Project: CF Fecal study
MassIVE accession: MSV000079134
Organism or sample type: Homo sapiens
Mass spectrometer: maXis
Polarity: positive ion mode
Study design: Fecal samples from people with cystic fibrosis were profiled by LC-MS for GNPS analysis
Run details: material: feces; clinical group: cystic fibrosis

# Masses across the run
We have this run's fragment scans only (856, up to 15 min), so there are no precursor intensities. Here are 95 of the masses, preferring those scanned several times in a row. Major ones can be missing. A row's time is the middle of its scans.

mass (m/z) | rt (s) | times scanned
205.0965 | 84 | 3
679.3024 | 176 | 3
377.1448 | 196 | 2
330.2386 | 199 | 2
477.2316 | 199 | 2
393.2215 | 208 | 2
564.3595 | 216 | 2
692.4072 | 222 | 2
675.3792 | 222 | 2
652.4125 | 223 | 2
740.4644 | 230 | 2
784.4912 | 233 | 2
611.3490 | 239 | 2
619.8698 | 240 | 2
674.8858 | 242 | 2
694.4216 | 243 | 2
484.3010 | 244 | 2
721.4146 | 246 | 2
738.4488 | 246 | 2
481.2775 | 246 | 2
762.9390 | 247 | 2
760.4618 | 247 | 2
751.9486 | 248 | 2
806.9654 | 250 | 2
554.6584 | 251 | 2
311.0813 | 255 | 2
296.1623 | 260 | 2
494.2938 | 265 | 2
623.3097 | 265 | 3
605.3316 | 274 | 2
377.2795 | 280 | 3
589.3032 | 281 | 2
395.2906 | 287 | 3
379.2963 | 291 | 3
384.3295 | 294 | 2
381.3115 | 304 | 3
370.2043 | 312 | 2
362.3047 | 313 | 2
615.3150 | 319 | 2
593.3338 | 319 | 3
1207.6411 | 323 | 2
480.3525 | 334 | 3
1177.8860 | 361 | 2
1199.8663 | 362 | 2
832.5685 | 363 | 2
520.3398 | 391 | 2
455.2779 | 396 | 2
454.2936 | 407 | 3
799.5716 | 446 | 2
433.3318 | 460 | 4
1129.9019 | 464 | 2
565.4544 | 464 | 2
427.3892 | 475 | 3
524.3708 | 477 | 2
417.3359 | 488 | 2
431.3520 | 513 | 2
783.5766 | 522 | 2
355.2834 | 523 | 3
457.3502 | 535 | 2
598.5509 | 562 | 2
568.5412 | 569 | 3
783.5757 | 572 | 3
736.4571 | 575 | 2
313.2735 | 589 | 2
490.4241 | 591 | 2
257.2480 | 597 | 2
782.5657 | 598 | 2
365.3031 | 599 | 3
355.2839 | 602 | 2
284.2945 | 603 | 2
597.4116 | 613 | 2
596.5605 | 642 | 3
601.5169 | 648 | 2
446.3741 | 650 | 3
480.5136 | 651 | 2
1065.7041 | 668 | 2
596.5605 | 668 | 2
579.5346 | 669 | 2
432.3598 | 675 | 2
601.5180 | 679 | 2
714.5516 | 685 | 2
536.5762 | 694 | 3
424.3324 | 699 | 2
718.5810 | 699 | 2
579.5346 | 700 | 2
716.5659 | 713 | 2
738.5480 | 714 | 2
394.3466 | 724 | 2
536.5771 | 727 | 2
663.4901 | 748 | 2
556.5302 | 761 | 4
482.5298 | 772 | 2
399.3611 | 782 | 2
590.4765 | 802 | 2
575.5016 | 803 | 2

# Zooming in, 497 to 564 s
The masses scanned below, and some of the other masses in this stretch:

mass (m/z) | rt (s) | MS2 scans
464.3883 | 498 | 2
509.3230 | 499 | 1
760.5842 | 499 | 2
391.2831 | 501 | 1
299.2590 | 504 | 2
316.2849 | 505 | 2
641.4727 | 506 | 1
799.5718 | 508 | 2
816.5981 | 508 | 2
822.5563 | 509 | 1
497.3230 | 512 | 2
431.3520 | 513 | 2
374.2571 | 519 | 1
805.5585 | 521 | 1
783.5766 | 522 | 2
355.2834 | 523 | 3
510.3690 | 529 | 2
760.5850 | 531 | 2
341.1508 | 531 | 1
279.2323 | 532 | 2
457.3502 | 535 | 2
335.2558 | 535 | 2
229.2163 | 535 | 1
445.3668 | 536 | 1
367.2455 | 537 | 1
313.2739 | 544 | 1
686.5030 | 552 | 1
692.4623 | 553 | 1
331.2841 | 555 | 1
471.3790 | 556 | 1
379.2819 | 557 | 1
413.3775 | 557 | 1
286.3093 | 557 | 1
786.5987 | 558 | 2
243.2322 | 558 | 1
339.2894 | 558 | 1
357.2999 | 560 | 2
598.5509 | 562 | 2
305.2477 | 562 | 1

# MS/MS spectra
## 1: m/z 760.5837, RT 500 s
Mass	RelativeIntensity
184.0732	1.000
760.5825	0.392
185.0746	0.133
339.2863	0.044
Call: Likely formula C42H82NO8P ([M+H]+, ion C42H83NO8P+). Estimated probability 0.89. Likely class: Glycerophospholipids. A better scan would help confirm this.

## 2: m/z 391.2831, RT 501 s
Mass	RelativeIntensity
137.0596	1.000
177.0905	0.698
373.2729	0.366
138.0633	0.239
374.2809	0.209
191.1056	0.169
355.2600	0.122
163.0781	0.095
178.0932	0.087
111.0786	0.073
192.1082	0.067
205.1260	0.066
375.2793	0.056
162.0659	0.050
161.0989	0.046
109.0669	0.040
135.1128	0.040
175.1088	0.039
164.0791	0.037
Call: Likely formula C24H38O4 ([M+H]+, ion C24H39O4+). Estimated probability 0.79.
Possible structures for C24H38O4 [M+H]+ (probability):
  Cc1cc(O)cc2c1OC(C)(CCCC(C)CCCC(C)CCC(=O)O)CC2 (in silico) (0.10)
  not listed (0.90)

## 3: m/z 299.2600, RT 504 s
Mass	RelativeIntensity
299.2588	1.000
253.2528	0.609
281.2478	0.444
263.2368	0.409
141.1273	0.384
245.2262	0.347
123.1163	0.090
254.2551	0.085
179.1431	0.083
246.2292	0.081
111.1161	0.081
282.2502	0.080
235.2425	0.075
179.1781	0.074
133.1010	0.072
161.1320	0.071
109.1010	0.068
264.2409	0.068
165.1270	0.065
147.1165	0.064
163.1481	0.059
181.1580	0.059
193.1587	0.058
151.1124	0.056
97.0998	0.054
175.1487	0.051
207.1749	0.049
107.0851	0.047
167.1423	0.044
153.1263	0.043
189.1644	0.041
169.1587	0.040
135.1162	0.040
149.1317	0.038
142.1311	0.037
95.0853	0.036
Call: Likely formula C18H34O3 ([M+H]+, ion C18H35O3+). Estimated probability 0.87.
Possible structures for C18H34O3 [M+H]+ (probability):
  10-Oxooctadecanoic acid, CCCCCCCCC(=O)CCCCCCCCC(=O)O (0.23)
  FA 18:1+1O, CCCCCCCCC1OC1CCCCCCCC(=O)O (0.05)
  not listed (0.72)

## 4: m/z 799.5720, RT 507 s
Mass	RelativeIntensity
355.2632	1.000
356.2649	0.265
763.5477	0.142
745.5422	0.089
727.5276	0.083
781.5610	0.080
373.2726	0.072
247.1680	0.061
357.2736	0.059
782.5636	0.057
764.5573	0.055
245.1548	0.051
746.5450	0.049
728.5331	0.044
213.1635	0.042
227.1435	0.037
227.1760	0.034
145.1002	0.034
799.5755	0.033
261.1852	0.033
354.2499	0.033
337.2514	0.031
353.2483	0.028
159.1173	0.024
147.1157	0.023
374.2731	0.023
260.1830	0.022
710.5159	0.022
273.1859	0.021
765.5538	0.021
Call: Tentatively CC(CCC(=O)OC1CCC2(C)C(C1)CC(O)C1C2CC(O)C2(C)C(C(C)CCC(=O)O)CCC12)C1CCC2C3C(O)CC4CC(O)CCC4(C)C3CC(O)C12C or a related isomer (C48H78O9, [M+H]+). Estimated probability 0.52.
Possible structures for C48H78O9 [M+H]+ (probability):
  CC(CCC(=O)OC1CCC2(C)C(C1)CC(O)C1C2CC(O)C2(C)C(C(C)CCC(=O)O)CCC12)C1CCC2C3C(O)CC4CC(O)CCC4(C)C3CC(O)C12C (0.35)
  CC(CCC(=O)OC(=O)CCC(C)C1CCC2C3C(O)CC4CC(O)CCC4(C)C3CC(O)C12C)C1CCC2C3C(O)CC4CC(O)CCC4(C)C3CC(O)C12C (0.07)
  not listed (0.58)

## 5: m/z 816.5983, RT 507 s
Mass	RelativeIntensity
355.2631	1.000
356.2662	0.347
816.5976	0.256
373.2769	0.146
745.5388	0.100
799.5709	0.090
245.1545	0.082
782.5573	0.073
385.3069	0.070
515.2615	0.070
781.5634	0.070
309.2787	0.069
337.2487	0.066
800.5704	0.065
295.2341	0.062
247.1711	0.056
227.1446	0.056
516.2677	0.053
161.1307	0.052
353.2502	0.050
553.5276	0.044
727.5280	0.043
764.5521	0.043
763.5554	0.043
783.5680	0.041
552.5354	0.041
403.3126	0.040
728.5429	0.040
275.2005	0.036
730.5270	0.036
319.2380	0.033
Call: Elutes with scan 4, and the two masses fit one molecule, C48H78O9, as [M+H]+ there and [M+NH4]+ here. That would make the ion C48H82NO9+.
Possible structures for C48H78O9 [M+NH4]+ (probability):
  CC(CCC(=O)OC1CCC2(C)C(C1)CC(O)C1C2CC(O)C2(C)C(C(C)CCC(=O)O)CCC12)C1CCC2C3C(O)CC4CC(O)CCC4(C)C3CC(O)C12C (0.37)
  CC(CCC(=O)OC(=O)CCC(C)C1CCC2C3C(O)CC4CC(O)CCC4(C)C3CC(O)C12C)C1CCC2C3C(O)CC4CC(O)CCC4(C)C3CC(O)C12C (0.09)
  CC(CCC(=O)O)C1CCC2C3C(O)CC4CCCC(C5CC(O)CC6CC(O)C7C8CCC(C(C)CCC(=O)O)C8(C)C(O)CC7C65C)C4(C)C3CC(O)C12C (0.06)
  not listed (0.48)

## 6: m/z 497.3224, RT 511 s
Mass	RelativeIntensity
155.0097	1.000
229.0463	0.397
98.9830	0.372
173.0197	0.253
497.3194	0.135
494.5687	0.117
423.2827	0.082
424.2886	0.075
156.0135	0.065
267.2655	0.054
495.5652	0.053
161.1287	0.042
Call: Probably LPG O-18:1, C24H49O8P, as [M+H]+. Estimated probability 0.90.

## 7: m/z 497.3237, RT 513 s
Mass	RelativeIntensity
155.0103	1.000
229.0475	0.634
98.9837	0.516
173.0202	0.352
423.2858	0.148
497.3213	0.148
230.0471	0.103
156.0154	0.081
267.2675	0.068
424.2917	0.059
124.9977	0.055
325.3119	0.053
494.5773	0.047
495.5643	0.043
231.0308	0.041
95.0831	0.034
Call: Lipid LPG O-18:1 (C24H49O8P, [M+H]+); chains and positions are not fixed. Estimated probability 0.90.

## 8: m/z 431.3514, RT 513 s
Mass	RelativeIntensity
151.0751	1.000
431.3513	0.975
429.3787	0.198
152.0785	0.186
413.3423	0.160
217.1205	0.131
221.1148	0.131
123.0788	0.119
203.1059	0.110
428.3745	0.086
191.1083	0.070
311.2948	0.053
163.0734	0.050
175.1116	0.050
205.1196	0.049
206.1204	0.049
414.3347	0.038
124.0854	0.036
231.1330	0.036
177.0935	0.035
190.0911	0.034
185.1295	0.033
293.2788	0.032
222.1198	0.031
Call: Best ion formula, uncertain: C28H47O3+. Estimated probability 0.59.
Possible structures for C28H46O3 [M+H]+ (probability):
  Cc1c(O)cc2c(c1C)OC(C)(CCCC(C)CCCC(C)CCCC(C)C)CC2=O (0.08)
  Cc1cc(O)c(C=O)c2c1OC(C)(CCCC(C)CCCC(C)CCCC(C)C)CC2 (0.05)
  Cc1c(O)cc2c(c1C=O)OC(C)(CCCC(C)CCCC(C)CCCC(C)C)CC2 (0.05)
  Cc1c(O)cc2c(c1C)OC(C)(C(=O)CCC(C)CCCC(C)CCCC(C)C)CC2 (in silico) (0.03)
  not listed (0.79)

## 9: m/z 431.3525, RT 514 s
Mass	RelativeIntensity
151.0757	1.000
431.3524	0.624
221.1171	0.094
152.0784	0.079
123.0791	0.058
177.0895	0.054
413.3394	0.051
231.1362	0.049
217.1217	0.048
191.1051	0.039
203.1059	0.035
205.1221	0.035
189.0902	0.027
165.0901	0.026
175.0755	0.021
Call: The ion is C28H47O3+. Estimated probability 1.00. Likely class: Prenol lipids.

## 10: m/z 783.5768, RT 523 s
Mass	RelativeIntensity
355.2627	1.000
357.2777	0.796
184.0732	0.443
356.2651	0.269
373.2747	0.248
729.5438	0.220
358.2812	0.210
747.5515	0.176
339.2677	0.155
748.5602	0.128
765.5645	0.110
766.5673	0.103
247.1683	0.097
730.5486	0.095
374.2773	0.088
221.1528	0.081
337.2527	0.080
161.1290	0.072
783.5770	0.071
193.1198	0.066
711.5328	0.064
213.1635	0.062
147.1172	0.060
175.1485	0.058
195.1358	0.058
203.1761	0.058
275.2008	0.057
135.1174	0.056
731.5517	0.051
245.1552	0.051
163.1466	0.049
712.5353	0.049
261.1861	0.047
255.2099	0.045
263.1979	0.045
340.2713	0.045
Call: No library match. No confident formula. Mass differences fit H2O to 765.5645, 2 H2O to 747.5515, 3 H2O to 729.5438. Small ions: 147.1172 C11H15+, 135.1174 C10H15+.

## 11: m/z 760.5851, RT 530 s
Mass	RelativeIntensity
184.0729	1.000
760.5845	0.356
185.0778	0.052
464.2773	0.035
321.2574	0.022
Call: Likely formula C42H82NO8P ([M+H]+, ion C42H83NO8P+). Estimated probability 0.94. Likely class: Glycerophospholipids.

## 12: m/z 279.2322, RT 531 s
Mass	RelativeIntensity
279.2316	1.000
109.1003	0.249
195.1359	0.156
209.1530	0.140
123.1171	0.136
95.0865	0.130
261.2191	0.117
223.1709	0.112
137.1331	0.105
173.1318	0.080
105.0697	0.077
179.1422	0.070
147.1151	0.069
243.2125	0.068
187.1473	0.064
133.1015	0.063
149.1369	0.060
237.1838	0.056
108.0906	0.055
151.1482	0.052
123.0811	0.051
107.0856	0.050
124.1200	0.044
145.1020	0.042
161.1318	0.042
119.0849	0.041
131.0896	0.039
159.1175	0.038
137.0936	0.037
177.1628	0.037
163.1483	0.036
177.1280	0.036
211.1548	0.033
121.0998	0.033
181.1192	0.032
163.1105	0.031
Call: The ion is C18H31O2+. Estimated probability 1.00. Likely class: Fatty Acyls.

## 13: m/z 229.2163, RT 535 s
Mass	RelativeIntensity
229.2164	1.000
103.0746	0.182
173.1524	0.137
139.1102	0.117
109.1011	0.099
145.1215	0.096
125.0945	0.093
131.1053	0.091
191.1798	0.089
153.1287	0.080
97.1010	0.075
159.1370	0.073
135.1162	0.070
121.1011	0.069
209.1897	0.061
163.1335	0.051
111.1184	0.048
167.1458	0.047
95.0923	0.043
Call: The ion is C14H29O2+. Estimated probability 0.99. Likely class: Fatty Acyls.

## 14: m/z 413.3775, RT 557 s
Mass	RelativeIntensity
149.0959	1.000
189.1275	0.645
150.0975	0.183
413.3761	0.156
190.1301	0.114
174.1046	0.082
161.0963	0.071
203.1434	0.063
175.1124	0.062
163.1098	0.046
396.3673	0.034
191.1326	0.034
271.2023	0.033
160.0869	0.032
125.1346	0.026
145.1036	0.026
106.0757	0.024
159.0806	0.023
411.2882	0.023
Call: Tentatively alpha-Tocopherol, Cc1c(C)c2c(c(C)c1O)CCC(C)(CCCC(C)CCCC(C)CCCC(C)C)O2 or a related isomer (C29H50O2, [M+H-H2O]+). Estimated probability 0.60. Likely class: Prenol lipids.

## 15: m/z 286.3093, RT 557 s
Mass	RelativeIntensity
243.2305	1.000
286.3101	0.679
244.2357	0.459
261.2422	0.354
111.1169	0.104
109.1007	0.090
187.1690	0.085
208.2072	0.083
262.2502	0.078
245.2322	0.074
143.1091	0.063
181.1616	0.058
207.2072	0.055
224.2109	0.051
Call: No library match. No confident formula.

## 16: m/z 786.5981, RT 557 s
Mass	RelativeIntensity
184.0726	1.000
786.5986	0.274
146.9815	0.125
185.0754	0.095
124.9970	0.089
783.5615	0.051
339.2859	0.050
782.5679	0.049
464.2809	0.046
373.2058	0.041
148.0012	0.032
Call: Best ion formula, uncertain: C44H85NO8P+. Estimated probability 0.90. Likely class: Glycerophospholipids. A better scan would help confirm this.

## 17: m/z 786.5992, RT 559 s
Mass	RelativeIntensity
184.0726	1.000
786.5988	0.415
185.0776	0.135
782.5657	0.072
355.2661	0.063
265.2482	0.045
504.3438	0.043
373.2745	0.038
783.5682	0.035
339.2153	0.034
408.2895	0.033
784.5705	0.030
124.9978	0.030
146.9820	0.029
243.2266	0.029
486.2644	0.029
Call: The ion is C44H85NO8P+. Estimated probability 0.90. Likely class: Glycerophospholipids. A better scan would help confirm this.

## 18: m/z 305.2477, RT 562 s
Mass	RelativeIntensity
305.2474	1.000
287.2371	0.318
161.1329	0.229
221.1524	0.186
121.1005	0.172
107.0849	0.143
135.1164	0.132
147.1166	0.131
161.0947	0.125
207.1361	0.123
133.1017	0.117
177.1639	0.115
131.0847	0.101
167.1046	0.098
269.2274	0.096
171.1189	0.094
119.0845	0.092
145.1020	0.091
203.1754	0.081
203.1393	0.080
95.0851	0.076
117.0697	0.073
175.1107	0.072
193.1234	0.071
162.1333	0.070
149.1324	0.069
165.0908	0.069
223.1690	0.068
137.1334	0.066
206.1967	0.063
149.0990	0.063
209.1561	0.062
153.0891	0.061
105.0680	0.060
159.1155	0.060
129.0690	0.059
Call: The ion is C20H33O2+. Estimated probability 1.00.

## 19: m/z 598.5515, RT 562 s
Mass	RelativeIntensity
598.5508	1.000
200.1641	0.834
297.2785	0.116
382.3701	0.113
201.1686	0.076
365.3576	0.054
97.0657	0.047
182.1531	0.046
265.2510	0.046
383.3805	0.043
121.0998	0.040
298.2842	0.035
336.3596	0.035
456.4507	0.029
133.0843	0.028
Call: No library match. Ranked ion formulas (unconfirmed): C40H72NO2+, score 0.27.

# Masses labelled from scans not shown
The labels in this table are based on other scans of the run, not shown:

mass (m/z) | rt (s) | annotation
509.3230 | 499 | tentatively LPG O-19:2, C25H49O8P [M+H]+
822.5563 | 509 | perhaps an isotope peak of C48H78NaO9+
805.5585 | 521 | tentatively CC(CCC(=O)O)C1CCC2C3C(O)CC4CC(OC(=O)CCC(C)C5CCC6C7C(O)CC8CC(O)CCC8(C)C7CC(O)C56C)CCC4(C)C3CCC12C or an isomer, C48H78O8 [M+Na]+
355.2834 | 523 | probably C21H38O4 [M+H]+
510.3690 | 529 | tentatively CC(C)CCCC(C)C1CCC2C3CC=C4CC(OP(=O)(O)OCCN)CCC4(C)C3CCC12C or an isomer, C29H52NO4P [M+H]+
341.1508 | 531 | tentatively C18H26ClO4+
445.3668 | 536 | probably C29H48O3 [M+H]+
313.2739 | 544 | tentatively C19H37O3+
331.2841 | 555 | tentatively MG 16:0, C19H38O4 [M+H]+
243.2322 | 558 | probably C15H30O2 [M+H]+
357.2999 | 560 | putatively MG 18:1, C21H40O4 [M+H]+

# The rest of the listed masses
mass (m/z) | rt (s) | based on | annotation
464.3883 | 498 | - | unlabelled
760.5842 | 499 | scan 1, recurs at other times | probably C42H82NO8P [M+H]+ (perhaps background, or a peak's tail)
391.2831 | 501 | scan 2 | probably C24H38O4 [M+H]+
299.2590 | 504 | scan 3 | probably C18H34O3 [M+H]+
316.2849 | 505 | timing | probably [M+NH4]+ of the molecule that gives 299.2590 (C18H34O3)
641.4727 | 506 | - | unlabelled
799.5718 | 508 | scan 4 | tentatively CC(CCC(=O)OC1CCC2(C)C(C1)CC(O)C1C2CC(O)C2(C)C(C(C)CCC(=O)O)CCC12)C1CCC2C3C(O)CC4CC(O)CCC4(C)C3CC(O)C12C or an isomer, C48H78O9 [M+H]+
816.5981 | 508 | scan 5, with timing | probably [M+NH4]+ of the molecule that gives 799.5718 (C48H78O9)
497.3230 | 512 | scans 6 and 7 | likely LPG O-18:1, C24H49O8P [M+H]+
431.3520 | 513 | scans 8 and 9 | tentatively C28H47O3+
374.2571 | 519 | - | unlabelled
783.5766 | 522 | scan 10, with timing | probably [M+H]+ of the molecule that gives 805.5585 (C48H78O8)
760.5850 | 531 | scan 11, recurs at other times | probably C42H82NO8P [M+H]+ (perhaps background, or a peak's tail)
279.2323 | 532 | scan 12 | C18H31O2+
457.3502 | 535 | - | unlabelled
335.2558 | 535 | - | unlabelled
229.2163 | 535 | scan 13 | C14H29O2+
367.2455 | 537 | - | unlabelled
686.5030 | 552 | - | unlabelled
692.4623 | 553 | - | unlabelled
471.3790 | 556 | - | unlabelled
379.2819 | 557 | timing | probably [M+Na]+ of the molecule that gives 357.2999 (putatively MG 18:1)
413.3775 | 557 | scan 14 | tentatively alpha-Tocopherol or an isomer, C29H50O2 [M+H-H2O]+
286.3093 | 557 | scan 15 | unlabelled
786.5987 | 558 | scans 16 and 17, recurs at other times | tentatively C44H85NO8P+ (perhaps background, or a peak's tail)
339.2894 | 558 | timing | probably [M+H-H2O]+ of the molecule that gives 357.2999 (putatively MG 18:1)
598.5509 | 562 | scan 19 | unlabelled
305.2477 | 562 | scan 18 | C20H33O2+

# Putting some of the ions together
- At 504 s, 2 masses probably come from one molecule, C18H34O3: 299.2590 [M+H]+ and 316.2849 [M+NH4]+.
- At 508 s, 2 masses probably come from one molecule, tentatively CC(CCC(=O)OC1CCC2(C)C(C1)CC(O)C1C2CC(O)C2(C)C(C(C)CCC(=O)O)CCC12)C1CCC2C3C(O)CC4CC(O)CCC4(C)C3CC(O)C12C or an isomer (C48H78O9): 799.5718 [M+H]+ and 816.5981 [M+NH4]+.
- At 521 s, 2 masses probably come from one molecule, tentatively CC(CCC(=O)O)C1CCC2C3C(O)CC4CC(OC(=O)CCC(C)C5CCC6C7C(O)CC8CC(O)CCC8(C)C7CC(O)C56C)CCC4(C)C3CCC12C or an isomer (C48H78O8): 805.5585 [M+Na]+ and 783.5766 [M+H]+.
- At 560 s, 3 masses probably come from one molecule, putatively MG 18:1 (C21H40O4): 357.2999 [M+H]+, 379.2819 [M+Na]+ and 339.2894 [M+H-H2O]+.